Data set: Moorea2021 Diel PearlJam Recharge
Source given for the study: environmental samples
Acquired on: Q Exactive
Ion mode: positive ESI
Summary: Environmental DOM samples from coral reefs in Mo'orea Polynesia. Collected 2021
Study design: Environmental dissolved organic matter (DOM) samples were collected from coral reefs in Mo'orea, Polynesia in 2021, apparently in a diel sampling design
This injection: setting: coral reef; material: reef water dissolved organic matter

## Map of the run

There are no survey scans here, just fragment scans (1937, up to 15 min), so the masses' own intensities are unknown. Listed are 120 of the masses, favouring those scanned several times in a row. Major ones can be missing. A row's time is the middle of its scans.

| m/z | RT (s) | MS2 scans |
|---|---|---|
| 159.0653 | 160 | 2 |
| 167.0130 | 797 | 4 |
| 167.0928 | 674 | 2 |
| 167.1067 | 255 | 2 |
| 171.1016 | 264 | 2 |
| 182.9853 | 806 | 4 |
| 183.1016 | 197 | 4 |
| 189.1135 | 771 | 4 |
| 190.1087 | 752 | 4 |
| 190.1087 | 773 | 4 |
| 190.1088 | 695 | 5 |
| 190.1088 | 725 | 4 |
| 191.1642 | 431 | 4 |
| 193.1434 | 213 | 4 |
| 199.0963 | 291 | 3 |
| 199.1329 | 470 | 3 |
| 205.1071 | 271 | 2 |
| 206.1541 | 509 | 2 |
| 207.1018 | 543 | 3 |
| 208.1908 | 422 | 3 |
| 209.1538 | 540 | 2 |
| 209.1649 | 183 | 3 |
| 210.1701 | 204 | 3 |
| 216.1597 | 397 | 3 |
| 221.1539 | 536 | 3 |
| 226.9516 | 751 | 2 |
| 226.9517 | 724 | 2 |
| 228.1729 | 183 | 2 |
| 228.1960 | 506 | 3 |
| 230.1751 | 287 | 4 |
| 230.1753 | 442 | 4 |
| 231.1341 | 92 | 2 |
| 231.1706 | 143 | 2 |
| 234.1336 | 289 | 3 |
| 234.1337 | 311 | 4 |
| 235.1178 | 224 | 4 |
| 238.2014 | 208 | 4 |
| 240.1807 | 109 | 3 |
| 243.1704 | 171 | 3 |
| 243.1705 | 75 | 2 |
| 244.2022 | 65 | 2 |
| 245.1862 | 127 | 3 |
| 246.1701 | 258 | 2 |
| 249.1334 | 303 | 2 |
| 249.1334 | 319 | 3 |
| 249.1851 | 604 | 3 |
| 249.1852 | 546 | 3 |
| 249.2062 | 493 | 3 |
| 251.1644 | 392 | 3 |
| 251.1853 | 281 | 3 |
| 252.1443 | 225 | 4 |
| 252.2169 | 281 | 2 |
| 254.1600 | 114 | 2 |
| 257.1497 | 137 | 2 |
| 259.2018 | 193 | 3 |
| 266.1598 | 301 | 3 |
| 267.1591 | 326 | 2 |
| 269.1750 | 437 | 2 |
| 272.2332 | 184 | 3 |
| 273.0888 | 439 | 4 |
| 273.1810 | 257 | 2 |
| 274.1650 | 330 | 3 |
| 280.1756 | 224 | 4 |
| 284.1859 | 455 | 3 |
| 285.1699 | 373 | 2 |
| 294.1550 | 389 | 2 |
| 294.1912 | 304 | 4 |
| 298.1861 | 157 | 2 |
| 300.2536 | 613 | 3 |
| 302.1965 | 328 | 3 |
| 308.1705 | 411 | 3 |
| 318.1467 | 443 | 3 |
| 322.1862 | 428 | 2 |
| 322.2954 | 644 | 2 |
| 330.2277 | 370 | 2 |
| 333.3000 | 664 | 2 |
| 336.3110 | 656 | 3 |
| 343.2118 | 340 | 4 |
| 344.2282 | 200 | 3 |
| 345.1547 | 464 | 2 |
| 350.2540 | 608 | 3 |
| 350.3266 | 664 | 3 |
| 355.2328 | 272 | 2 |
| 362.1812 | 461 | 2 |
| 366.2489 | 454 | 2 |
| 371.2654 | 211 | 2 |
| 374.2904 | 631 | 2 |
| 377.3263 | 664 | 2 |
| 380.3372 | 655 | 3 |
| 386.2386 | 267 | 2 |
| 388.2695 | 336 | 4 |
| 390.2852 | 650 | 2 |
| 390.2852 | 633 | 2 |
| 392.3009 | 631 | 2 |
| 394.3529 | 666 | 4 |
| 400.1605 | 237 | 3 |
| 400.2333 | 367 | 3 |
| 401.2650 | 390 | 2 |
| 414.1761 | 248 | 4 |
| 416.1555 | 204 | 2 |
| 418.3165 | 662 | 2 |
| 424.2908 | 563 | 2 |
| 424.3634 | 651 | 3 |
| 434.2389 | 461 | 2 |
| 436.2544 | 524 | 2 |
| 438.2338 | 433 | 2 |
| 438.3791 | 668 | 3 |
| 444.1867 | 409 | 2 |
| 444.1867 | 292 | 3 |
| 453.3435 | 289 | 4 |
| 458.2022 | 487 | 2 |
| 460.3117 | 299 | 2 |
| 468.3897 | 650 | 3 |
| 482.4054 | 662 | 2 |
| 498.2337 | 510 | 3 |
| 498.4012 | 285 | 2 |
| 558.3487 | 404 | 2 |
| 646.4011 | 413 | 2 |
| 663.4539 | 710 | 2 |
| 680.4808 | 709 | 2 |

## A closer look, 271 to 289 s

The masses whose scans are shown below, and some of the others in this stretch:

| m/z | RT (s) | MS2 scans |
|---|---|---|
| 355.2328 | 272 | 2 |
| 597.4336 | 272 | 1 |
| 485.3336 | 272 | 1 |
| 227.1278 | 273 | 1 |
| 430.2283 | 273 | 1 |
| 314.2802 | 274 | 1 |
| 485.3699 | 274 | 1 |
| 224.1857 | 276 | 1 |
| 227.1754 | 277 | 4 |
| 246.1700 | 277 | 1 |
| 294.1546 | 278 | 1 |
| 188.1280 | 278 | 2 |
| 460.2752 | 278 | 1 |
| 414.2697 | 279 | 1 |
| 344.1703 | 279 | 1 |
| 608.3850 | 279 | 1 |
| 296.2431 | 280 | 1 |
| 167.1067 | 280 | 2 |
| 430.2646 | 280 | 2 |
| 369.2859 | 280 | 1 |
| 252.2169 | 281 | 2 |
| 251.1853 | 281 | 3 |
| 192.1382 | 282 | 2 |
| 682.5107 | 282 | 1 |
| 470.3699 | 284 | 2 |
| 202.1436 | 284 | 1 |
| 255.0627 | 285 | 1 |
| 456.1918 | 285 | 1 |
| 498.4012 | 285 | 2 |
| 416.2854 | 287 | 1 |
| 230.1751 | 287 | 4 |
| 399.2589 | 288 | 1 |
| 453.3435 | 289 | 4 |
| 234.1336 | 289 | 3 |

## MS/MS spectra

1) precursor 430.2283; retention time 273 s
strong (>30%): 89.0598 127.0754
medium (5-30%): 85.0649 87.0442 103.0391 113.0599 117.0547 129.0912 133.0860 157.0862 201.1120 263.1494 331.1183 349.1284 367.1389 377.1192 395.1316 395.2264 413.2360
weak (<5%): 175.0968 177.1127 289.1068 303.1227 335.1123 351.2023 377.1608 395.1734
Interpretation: [M+NH4]+ of C17H32O11; best candidate, uncertain: COC(=O)COCCOCCOCCOCCOCCOCCOCC(=O)O. This scan alone may not settle the call. Estimated probability 0.52.
Possible structures for C17H32O11 [M+NH4]+ (probability): COC(=O)COCCOCCOCCOCCOCCOCCOCC(=O)O: 0.52; not listed: 0.48

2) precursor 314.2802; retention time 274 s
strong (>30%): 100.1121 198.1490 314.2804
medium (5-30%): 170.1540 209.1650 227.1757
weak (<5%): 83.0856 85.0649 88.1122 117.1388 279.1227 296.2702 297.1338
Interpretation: Likely formula C17H35N3O2 ([M+H]+, ion C17H36N3O2+). Estimated probability 0.98.
Possible structures for C17H35N3O2 [M+H]+ (probability): CCCCCNC(=O)CCCCC(=O)NCCCCCCN (in silico): 0.20; not listed: 0.80

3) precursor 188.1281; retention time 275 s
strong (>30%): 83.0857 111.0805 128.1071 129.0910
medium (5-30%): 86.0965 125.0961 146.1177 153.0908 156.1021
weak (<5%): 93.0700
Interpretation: The ion is C9H18NO3+. Estimated probability 0.99.

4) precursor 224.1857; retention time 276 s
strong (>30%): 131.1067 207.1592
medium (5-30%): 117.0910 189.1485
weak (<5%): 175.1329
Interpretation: Likely formula C10H22O4 ([M+NH4]+, ion C10H26NO4+). Estimated probability 0.99.
Possible structures for C10H22O4 [M+NH4]+ (probability): COCC(C)OCC(C)OCC(C)O: 0.08; 3-[3-(3-methoxypropoxy)propoxy]propan-1-ol, COCCCOCCCOCCCO: 0.07; 1-[1-(2-methoxypropoxy)propan-2-yloxy]propan-2-ol, COC(C)COCC(C)OCC(C)O: 0.07; 1-[2-(2-methoxypropoxy)propoxy]propan-2-ol, COC(C)COC(C)COCC(C)O: 0.03; not listed: 0.75

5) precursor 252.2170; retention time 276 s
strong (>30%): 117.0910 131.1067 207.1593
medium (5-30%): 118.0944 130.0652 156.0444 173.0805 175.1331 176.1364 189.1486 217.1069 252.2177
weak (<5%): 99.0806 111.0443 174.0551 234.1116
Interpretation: Likely formula C12H26O4 ([M+NH4]+, ion C12H30NO4+). Estimated probability 0.91.

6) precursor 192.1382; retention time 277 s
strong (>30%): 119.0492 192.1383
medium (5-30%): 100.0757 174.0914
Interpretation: The ion is C12H18NO+. Estimated probability 1.00. Likely class: Benzene and substituted derivatives.

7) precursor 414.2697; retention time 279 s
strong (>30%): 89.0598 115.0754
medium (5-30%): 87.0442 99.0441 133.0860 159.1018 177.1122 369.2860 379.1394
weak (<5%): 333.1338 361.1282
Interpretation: Likely formula C18H36O9 ([M+NH4]+, ion C18H40NO9+). Estimated probability 0.95.
Possible structures for C18H36O9 [M+NH4]+ (probability): C=COCCOCCOCCOCCOCCOCCOCCOCCO: 0.27; not listed: 0.73

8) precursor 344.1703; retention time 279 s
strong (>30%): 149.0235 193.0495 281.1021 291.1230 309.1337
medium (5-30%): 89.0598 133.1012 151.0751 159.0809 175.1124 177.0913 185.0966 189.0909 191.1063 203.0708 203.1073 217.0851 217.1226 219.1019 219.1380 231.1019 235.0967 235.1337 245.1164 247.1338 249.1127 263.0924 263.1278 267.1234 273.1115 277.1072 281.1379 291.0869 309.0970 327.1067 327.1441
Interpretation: Likely formula C16H22O7 ([M+NH4]+, ion C16H26NO7+). Estimated probability 0.99.

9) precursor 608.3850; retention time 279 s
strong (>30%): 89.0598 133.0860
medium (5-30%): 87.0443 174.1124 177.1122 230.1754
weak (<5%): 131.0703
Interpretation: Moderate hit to HO-PEG13-OH, OCCOCCOCCOCCOCCOCCOCCOCCOCCOCCOCCOCCOCCO; C26H54O14 as [M+NH4]+. The formula is firmer than the structure.

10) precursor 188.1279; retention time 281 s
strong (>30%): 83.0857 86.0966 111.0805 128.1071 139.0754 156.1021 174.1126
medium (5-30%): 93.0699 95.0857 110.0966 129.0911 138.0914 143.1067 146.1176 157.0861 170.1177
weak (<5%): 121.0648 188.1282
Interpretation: Likely formula C9H17NO3 ([M+H]+, ion C9H18NO3+). Estimated probability 0.93.
Possible structures for C9H17NO3 [M+H]+ (probability): methyl 8-amino-8-oxooctanoate, COC(=O)CCCCCCC(N)=O: 0.35; 9-amino-9-oxononanoic acid, NC(=O)CCCCCCCC(=O)O: 0.04; not listed: 0.61

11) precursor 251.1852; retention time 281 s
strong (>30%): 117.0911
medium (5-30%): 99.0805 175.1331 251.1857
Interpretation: The ion is C12H27O5+. Estimated probability 1.00.

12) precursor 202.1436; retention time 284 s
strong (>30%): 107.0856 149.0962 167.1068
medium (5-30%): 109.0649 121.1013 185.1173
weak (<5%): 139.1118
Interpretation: Likely formula C10H16O3 ([M+NH4]+, ion C10H20NO3+). Estimated probability 0.99.
Possible structures for C10H16O3 [M+NH4]+ (probability): CC(=O)CCCCC1CCC(=O)O1 (in silico): 0.17; CC(=O)CCC1CC(=O)OC1(C)C: 0.03; 6,6-dimethyl-5-(2-oxopropyl)oxan-2-one, CC(=O)CC1CCC(=O)OC1(C)C: 0.03; not listed: 0.77

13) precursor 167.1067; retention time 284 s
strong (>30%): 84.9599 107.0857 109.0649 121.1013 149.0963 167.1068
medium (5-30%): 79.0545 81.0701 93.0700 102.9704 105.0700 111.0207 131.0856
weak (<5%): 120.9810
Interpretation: Comes out with scan 12, and the two masses fit one molecule, C10H16O3, as [M+NH4]+ there and [M+H-H2O]+ here. That would make the ion C10H15O2+.

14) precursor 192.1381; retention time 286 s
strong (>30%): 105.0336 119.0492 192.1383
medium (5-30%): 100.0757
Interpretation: The ion is C12H18NO+. Estimated probability 1.00.

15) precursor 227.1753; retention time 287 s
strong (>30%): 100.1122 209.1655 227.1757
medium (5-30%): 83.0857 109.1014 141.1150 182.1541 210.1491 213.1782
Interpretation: The ion is C12H23N2O2+. Estimated probability 0.99.

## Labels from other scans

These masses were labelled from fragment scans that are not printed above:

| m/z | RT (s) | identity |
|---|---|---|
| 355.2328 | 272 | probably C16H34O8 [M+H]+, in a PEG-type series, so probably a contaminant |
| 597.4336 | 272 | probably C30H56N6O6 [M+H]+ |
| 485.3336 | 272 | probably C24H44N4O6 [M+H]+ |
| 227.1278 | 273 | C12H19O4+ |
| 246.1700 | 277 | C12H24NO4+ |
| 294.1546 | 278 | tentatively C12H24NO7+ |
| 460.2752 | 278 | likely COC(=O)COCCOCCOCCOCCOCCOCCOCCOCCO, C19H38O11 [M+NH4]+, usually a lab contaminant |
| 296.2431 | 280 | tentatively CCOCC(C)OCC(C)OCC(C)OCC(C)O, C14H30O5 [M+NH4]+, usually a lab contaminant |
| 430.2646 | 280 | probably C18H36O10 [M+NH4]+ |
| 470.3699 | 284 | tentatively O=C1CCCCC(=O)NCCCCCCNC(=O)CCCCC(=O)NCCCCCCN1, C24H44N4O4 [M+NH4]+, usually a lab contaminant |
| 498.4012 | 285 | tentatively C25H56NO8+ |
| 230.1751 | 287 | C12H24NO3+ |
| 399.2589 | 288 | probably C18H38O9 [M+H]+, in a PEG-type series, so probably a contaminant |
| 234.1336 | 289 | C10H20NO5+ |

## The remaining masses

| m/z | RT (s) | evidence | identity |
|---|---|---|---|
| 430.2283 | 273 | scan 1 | tentatively COC(=O)COCCOCCOCCOCCOCCOCCOCC(=O)O, C17H32O11 [M+NH4]+, usually a lab contaminant |
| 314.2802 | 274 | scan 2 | probably C17H35N3O2 [M+H]+ |
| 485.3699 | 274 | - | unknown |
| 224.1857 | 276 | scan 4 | probably C10H22O4 [M+NH4]+ |
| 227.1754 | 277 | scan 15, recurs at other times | C12H23N2O2+ (perhaps background, or a peak's tail) |
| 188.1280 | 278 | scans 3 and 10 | probably C9H17NO3 [M+H]+ |
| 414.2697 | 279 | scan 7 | probably C18H36O9 [M+NH4]+ |
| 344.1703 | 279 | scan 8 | probably C16H22O7 [M+NH4]+ |
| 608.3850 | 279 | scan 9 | tentatively HO-PEG13-OH or an isomer, C26H54O14 [M+NH4]+, usually a lab contaminant |
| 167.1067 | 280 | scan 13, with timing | probably [M+H-H2O]+ of the molecule that gives 202.1436 (C10H16O3) |
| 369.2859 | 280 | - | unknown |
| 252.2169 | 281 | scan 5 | probably C12H26O4 [M+NH4]+ |
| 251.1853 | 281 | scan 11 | C12H27O5+ |
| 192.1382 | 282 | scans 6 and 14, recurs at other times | C12H18NO+ (perhaps background, or a peak's tail) |
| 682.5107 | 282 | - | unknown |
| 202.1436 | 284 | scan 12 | probably C10H16O3 [M+NH4]+ |
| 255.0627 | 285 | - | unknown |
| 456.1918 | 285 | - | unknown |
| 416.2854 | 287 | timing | probably [M+NH4]+ of the molecule that gives 399.2589 (C18H38O9), in a PEG-type series, so probably a contaminant |
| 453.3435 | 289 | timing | probably [M+H]+ of the molecule that gives 470.3699 (tentatively O=C1CCCCC(=O)NCCCCCCNC(=O)CCCCC(=O)NCCCCCCN1), usually a lab contaminant |

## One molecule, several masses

- At 284 s, 2 masses probably come from one molecule, tentatively O=C1CCCCC(=O)NCCCCCCNC(=O)CCCCC(=O)NCCCCCCN1 (C24H44N4O4), usually a lab contaminant: 470.3699 [M+NH4]+ and 453.3435 [M+H]+.
- At 284 s, 2 masses probably come from one molecule, C10H16O3: 202.1436 [M+NH4]+ and 167.1067 [M+H-H2O]+.
- At 288 s, 2 masses probably come from one molecule, C18H38O9, in a PEG-type series, so probably a contaminant: 399.2589 [M+H]+ and 416.2854 [M+NH4]+.